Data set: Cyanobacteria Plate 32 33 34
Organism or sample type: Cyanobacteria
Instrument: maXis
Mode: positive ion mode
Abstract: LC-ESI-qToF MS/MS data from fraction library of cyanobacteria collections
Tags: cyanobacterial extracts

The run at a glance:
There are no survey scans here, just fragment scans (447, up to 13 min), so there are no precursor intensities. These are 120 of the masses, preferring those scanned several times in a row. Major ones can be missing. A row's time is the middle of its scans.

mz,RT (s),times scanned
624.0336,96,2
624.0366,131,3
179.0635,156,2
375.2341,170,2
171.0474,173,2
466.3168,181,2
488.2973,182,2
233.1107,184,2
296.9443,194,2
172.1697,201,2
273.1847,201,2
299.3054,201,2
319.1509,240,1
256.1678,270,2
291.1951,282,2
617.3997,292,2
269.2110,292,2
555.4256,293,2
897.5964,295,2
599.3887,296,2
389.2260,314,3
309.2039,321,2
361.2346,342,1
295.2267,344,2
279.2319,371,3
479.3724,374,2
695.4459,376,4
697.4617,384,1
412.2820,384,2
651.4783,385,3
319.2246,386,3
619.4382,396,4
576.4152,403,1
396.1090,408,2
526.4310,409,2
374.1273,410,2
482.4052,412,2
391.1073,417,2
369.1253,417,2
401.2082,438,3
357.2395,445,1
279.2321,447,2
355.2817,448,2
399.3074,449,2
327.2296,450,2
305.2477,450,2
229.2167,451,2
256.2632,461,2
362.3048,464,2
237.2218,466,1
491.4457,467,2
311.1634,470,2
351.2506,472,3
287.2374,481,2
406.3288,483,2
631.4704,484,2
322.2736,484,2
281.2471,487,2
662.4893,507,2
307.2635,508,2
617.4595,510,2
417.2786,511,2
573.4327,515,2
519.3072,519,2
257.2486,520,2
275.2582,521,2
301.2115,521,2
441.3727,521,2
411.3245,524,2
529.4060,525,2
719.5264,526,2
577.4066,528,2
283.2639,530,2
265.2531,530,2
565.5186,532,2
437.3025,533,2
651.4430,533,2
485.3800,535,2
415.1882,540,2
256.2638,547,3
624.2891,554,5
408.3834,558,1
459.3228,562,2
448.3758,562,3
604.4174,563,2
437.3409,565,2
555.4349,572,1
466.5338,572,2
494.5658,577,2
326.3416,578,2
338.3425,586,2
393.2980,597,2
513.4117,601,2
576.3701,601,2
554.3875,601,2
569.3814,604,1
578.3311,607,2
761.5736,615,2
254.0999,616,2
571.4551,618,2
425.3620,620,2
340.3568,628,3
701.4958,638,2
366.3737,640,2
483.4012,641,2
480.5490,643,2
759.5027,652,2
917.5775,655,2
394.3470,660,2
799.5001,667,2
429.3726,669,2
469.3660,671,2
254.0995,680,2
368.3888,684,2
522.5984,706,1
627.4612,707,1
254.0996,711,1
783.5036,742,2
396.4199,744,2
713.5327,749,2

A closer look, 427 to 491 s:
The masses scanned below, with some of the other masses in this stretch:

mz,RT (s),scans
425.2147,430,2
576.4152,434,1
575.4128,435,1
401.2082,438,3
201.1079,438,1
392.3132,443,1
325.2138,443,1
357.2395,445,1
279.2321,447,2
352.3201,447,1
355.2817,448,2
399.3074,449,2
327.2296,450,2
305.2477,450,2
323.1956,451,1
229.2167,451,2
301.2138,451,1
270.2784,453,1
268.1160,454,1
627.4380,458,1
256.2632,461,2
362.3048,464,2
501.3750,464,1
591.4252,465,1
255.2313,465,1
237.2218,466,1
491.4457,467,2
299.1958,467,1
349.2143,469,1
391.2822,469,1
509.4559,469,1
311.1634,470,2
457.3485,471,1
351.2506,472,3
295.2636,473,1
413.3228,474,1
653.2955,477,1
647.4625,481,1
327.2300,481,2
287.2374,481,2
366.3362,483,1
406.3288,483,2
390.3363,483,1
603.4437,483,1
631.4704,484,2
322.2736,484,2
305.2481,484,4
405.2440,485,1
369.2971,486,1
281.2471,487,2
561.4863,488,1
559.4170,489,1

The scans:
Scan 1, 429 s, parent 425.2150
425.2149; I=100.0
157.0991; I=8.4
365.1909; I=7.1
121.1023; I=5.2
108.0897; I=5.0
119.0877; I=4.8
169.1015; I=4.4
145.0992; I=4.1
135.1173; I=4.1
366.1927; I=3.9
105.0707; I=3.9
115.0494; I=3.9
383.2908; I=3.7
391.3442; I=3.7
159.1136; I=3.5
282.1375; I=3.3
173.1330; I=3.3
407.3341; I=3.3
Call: Ion formula probably C20H34NaO8+.

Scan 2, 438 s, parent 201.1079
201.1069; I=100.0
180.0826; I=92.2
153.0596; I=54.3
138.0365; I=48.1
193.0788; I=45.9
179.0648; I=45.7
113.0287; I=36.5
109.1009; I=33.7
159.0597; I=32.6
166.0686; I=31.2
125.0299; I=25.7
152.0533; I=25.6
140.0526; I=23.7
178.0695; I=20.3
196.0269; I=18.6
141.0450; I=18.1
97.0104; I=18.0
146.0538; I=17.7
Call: Neutral losses: C3H6 to 159.0597.

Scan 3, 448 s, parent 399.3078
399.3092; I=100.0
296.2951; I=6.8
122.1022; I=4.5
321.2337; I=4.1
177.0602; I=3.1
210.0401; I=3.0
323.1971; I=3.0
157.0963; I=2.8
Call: Ion formula probably C21H44NaO5+. Another ion of the same compound would help confirm this.

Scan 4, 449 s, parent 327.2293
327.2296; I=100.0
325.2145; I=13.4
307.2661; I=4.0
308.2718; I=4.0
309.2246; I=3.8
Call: Ion formula probably C20H32NaO2+. A better scan would help confirm this.

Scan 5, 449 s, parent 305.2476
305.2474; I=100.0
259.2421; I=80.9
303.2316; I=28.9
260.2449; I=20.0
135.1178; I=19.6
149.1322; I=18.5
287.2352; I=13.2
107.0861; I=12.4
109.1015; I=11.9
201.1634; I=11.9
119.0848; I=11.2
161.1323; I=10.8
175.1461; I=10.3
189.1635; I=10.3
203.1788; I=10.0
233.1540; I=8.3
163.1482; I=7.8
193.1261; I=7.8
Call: Composition C20H33O2+; not identified further. Class: Prenol lipids.
Peak assignments:
107.0861 C8H11+
109.1015 C8H13+
119.0848 C9H11+
135.1178 C10H15+
149.1322 C11H17+
161.1323 C12H17+
163.1482 C12H19+
189.1635 C14H21+
201.1634 C15H21+
203.1788 C15H23+
233.1540 C15H21O2+
259.2421 C19H31+
287.2352 C20H31O+
305.2474 C20H33O2+ (precursor)

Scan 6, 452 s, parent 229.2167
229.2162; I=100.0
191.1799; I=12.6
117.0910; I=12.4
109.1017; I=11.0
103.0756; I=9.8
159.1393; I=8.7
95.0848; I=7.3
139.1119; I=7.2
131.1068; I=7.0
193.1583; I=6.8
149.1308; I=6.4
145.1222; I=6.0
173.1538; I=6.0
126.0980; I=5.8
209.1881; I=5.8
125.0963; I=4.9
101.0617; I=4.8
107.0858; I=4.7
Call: Composition C14H29O2+; not identified further.

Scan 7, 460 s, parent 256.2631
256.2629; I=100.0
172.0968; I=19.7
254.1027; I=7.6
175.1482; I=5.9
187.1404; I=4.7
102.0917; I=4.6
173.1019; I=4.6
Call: Ion formula probably C16H34NO+. A better scan would help confirm this.

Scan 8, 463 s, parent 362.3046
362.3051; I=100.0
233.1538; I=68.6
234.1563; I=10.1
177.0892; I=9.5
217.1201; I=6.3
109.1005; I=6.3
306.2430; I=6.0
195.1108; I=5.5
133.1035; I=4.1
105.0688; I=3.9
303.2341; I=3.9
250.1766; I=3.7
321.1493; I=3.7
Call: Tentative formulas, best first: C23H40NO2+ 0.56. The first would be C23H39NO2 as [M+H]+. Assuming C23H40NO2+: peaks explained: 306.2430 C19H32NO2+, 233.1538 C15H21O2+, 109.1005 C8H13+, 105.0688 C8H9+.

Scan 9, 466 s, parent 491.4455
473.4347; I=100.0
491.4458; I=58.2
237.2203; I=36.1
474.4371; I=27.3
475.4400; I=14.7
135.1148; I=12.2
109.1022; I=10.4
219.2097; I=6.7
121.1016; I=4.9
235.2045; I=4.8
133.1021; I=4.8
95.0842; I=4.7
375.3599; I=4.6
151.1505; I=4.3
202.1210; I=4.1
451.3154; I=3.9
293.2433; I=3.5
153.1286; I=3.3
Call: Composition C32H59O3+; not identified further.
Peak assignments:
109.1022 C8H13+
121.1016 C9H13+
133.1021 C10H13+
219.2097 C16H27+
235.2045 C16H27O+
237.2203 C16H29O+
375.3599 C26H47O+
473.4347 C32H57O2+
491.4458 C32H59O3+ (precursor)

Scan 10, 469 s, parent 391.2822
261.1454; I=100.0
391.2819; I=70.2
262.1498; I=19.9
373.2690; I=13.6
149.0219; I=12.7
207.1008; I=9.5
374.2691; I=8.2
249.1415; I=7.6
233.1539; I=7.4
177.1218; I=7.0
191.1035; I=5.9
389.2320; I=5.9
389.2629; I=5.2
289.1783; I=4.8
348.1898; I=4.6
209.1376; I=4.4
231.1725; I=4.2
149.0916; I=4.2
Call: Ion formula probably C22H40NaO4+. Another ion of the same compound would help confirm this.
Peak assignments:
149.0219 C6H6NaO3+
191.1035 C10H16NaO2+
231.1725 C14H24NaO+
261.1454 C14H22NaO3+
289.1783 C16H26NaO3+
373.2690 C22H38NaO3+
391.2819 C22H40NaO4+ (precursor)

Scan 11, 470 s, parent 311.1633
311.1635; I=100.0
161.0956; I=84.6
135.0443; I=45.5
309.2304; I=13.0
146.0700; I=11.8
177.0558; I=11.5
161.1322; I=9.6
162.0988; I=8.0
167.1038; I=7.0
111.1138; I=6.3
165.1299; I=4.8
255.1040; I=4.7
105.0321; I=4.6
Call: [M+H]+ of C20H22O3: Avobenzone, COc1ccc(C(=O)CC(=O)c2ccc(C(C)(C)C)cc2)cc1. Class: Linear 1,3-diarylpropanoids.
Structure candidates for C20H22O3 [M+H]+, most likely first:
0.94 Avobenzone, COc1ccc(C(=O)CC(=O)c2ccc(C(C)(C)C)cc2)cc1
0.06 something else
Peak assignments:
135.0443 C8H7O2+ methylenedioxybenzyl or methoxybenzoyl
161.0956 C11H13O+
161.1322 C12H17+
177.0558 C10H9O3+
311.1635 C20H23O3+ (precursor)

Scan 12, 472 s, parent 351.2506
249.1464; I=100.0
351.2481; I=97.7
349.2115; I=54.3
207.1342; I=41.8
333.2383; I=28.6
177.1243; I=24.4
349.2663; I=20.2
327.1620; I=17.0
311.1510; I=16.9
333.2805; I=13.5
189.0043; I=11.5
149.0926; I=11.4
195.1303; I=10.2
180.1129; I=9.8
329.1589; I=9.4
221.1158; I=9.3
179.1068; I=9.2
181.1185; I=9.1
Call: Neutral losses: H2O to 333.2383.

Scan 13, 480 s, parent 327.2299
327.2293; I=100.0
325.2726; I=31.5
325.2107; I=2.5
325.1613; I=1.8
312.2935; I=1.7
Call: Ion formula probably C20H32NaO2+.

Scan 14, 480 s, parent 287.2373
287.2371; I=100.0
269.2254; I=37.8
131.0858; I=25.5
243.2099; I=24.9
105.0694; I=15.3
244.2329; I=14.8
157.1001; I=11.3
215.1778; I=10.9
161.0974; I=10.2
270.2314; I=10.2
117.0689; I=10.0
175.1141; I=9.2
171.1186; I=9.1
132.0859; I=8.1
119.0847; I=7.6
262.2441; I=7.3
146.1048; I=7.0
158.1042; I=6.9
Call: Tentatively the lipid FA 20:4 (C20H32O2, [M+H-H2O]+).
Peak assignments:
105.0694 C8H9+
117.0689 C9H9+
119.0847 C9H11+
131.0858 C10H11+
157.1001 C12H13+
243.2099 C18H27+
269.2254 C20H29+
287.2371 C20H31O+ (precursor)

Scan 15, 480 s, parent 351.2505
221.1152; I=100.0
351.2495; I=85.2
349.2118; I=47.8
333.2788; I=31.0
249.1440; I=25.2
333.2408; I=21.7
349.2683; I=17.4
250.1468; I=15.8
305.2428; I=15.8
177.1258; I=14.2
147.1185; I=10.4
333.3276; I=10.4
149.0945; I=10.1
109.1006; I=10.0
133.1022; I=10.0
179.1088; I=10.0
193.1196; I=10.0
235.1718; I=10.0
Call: Neutral losses: H2O to 333.2408. Fragments with one fitting formula: 133.1022 C10H13+, 109.1006 C8H13+.

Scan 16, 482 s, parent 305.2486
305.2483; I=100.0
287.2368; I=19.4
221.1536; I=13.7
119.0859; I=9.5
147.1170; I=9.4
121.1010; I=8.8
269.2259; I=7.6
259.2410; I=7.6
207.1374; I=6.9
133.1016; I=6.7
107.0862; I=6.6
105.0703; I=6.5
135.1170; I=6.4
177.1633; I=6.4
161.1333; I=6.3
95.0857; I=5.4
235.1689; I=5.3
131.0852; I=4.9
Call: Elutes with scan 14, and the two masses fit one molecule, C20H32O2, as [M+H-H2O]+ there and [M+H]+ here. The ion is then C20H33O2+.
Peak assignments:
95.0857 C7H11+
105.0703 C8H9+
107.0862 C8H11+
119.0859 C9H11+
121.1010 C9H13+
131.0852 C10H11+
133.1016 C10H13+
135.1170 C10H15+
147.1170 C11H15+
161.1333 C12H17+
177.1633 C13H21+
207.1374 C13H19O2+
221.1536 C14H21O2+
235.1689 C15H23O2+
259.2410 C19H31+
269.2259 C20H29+
287.2368 C20H31O+
305.2483 C20H33O2+ (precursor)

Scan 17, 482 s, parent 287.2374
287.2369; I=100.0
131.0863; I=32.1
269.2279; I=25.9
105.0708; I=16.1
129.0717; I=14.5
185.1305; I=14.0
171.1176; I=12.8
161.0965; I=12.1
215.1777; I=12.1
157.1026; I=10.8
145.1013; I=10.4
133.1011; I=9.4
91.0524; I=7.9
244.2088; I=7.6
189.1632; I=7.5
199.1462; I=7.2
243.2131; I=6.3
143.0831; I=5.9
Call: C20H31O+; most likely C20H32O2 as [M+H-H2O]+. No structure assigned.
Peak assignments:
105.0708 C8H9+
131.0863 C10H11+
133.1011 C10H13+
145.1013 C11H13+
161.0965 C11H13O+
171.1176 C13H15+
189.1632 C14H21+
269.2279 C20H29+
287.2369 C20H31O+ (precursor)

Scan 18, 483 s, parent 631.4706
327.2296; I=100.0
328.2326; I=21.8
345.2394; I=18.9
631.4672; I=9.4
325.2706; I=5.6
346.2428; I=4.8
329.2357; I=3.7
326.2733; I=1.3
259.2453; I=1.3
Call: Appears at about the same time as scan 14, and the two masses fit one molecule, C20H32O2, as [M+H-H2O]+ there and [2M+Na]+ here. The ion is then C40H64NaO4+.
Peak assignments:
325.2706 C18H38NaO3+
345.2394 C20H34NaO3+
631.4672 C40H64NaO4+ (precursor)

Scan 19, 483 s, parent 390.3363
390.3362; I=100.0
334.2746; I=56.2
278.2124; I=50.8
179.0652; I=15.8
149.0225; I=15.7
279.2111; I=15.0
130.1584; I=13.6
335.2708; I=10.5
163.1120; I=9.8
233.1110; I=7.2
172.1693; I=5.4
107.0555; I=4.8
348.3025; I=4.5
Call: Ion formula probably C25H44NO2+.
Structure candidates for C25H43NO2 [M+H]+, most likely first:
0.08 CCC(C)c1cc(CCC(=O)NCC(CC)C(C)CC)cc(C(C)CC)c1O
0.03 CCCCC(CC)CNC(=O)CCc1cc(C(C)(C)C)c(O)c(C(C)(C)C)c1
0.89 something else
Peak assignments:
130.1584 C8H20N+
163.1120 C11H15O+
172.1693 C10H22NO+
278.2124 C17H28NO2+
334.2746 C21H36NO2+
390.3362 C25H44NO2+ (precursor)

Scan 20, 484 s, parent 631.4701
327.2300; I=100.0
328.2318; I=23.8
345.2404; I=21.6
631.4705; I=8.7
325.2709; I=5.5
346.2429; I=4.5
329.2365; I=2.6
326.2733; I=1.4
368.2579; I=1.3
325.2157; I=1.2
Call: Elutes with scan 14, and together they fit one molecule, C20H32O2, as [M+H-H2O]+ there and [2M+Na]+ here. The ion is then C40H64NaO4+.
Peak assignments:
325.2709 C18H38NaO3+
631.4705 C40H64NaO4+ (precursor)

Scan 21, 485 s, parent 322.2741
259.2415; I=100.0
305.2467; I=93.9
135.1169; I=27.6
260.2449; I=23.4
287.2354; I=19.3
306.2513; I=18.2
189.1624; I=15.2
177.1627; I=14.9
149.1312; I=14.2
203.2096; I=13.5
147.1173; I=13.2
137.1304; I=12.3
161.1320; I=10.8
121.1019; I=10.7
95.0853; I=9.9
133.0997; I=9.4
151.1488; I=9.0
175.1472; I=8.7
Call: Composition C20H36NO2+; not identified further.
Peak assignments:
95.0853 C7H11+
121.1019 C9H13+
135.1169 C10H15+
147.1173 C11H15+
151.1488 C11H19+
161.1320 C12H17+
175.1472 C13H19+
177.1627 C13H21+
189.1624 C14H21+
259.2415 C19H31+
287.2354 C20H31O+
305.2467 C20H33O2+

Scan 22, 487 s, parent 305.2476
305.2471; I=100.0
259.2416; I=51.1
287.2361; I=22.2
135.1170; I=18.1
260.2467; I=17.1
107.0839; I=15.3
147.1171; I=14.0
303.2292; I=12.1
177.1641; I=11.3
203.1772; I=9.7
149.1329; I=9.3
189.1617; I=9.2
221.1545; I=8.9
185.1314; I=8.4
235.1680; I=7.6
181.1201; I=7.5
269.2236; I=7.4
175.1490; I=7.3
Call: Elutes with scan 14, and together they fit one molecule, C20H32O2, as [M+H-H2O]+ there and [M+H]+ here. That would make the ion C20H33O2+.
Peak assignments:
135.1170 C10H15+
147.1171 C11H15+
149.1329 C11H17+
175.1490 C13H19+
177.1641 C13H21+
221.1545 C14H21O2+
235.1680 C15H23O2+
259.2416 C19H31+
287.2361 C20H31O+
305.2471 C20H33O2+ (precursor)

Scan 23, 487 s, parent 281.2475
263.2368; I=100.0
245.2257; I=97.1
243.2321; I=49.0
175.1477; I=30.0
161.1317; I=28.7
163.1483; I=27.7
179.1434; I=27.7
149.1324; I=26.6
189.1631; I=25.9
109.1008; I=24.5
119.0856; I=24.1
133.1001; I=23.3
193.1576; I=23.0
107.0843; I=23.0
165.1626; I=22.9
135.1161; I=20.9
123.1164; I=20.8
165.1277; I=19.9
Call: Composition C18H33O2+; not identified further. Class: Fatty Acyls.
Peak assignments:
109.1008 C8H13+
119.0856 C9H11+
123.1164 C9H15+
133.1001 C10H13+
135.1161 C10H15+
149.1324 C11H17+
163.1483 C12H19+
165.1277 C11H17O+
165.1626 C12H21+
179.1434 C12H19O+
193.1576 C13H21O+
243.2321 C15H31O2+
245.2257 C18H29+
263.2368 C18H31O+

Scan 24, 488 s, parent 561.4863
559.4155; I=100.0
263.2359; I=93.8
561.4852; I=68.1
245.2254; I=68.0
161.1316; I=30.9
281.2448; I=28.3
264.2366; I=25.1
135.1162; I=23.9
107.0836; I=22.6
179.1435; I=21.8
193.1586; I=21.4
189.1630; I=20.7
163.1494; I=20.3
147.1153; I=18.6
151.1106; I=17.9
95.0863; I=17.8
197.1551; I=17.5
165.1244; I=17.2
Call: Composition C36H65O4+; not identified further. Class: Fatty Acyls.
Peak assignments:
95.0863 C7H11+
135.1162 C10H15+
151.1106 C10H15O+
161.1316 C12H17+
179.1435 C12H19O+
189.1630 C14H21+
193.1586 C13H21O+
245.2254 C18H29+
263.2359 C18H31O+
561.4852 C36H65O4+ (precursor)

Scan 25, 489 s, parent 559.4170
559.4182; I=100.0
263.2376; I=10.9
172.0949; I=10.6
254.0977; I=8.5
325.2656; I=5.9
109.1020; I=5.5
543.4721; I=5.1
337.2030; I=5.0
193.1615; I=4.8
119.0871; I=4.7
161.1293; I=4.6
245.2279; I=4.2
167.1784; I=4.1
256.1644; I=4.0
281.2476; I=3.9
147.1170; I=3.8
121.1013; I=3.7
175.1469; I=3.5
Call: Fragments with one fitting formula: 167.1784 C12H23+, 147.1170 C11H15+, 121.1013 C9H13+, 109.1020 C8H13+.

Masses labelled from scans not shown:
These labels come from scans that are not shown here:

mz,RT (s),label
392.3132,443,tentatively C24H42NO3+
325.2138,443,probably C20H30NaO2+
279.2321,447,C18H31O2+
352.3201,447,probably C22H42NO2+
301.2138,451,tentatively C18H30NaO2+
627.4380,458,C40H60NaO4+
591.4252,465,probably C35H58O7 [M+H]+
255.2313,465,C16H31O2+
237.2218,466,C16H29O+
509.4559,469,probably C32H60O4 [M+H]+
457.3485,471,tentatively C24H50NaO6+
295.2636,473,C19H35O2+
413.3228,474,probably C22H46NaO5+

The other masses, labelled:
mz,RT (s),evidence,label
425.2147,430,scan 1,tentatively C20H34NaO8+
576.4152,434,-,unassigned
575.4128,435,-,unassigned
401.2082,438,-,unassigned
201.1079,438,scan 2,unassigned
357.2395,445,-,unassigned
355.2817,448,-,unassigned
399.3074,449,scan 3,tentatively C21H44NaO5+
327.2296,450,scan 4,tentatively C20H32NaO2+
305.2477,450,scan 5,C20H33O2+
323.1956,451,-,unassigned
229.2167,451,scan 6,probably C14H29O2+
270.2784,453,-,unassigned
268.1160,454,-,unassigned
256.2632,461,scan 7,tentatively C16H34NO+
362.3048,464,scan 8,unassigned
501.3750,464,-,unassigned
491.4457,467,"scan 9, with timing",probably [M+H-H2O]+ of the molecule that gives 509.4559 (C32H60O4)
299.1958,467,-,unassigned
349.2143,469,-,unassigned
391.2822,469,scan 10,tentatively C22H40NaO4+
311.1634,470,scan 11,"Avobenzone, C20H22O3 [M+H]+"
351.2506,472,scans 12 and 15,unassigned
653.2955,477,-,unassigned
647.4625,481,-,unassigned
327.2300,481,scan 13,tentatively C20H32NaO2+
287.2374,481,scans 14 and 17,"tentatively FA 20:4, C20H32O2 [M+H-H2O]+"
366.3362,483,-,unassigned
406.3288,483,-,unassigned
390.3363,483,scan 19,tentatively C25H44NO2+
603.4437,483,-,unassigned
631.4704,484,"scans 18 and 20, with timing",probably [2M+Na]+ of the molecule that gives 287.2374 (tentatively FA 20:4)
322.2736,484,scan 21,C20H36NO2+
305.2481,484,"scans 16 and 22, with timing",probably [M+H]+ of the molecule that gives 287.2374 (tentatively FA 20:4)
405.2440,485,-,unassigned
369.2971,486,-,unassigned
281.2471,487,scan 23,C18H33O2+
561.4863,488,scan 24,C36H65O4+
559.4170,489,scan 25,unassigned

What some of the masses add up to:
- At 469 s, 2 masses probably come from one molecule, C32H60O4: 509.4559 [M+H]+ and 491.4457 [M+H-H2O]+.
- At 481 s, 3 masses probably come from one molecule, tentatively FA 20:4 (C20H32O2): 287.2374 [M+H-H2O]+, 305.2481 [M+H]+ and 631.4704 [2M+Na]+.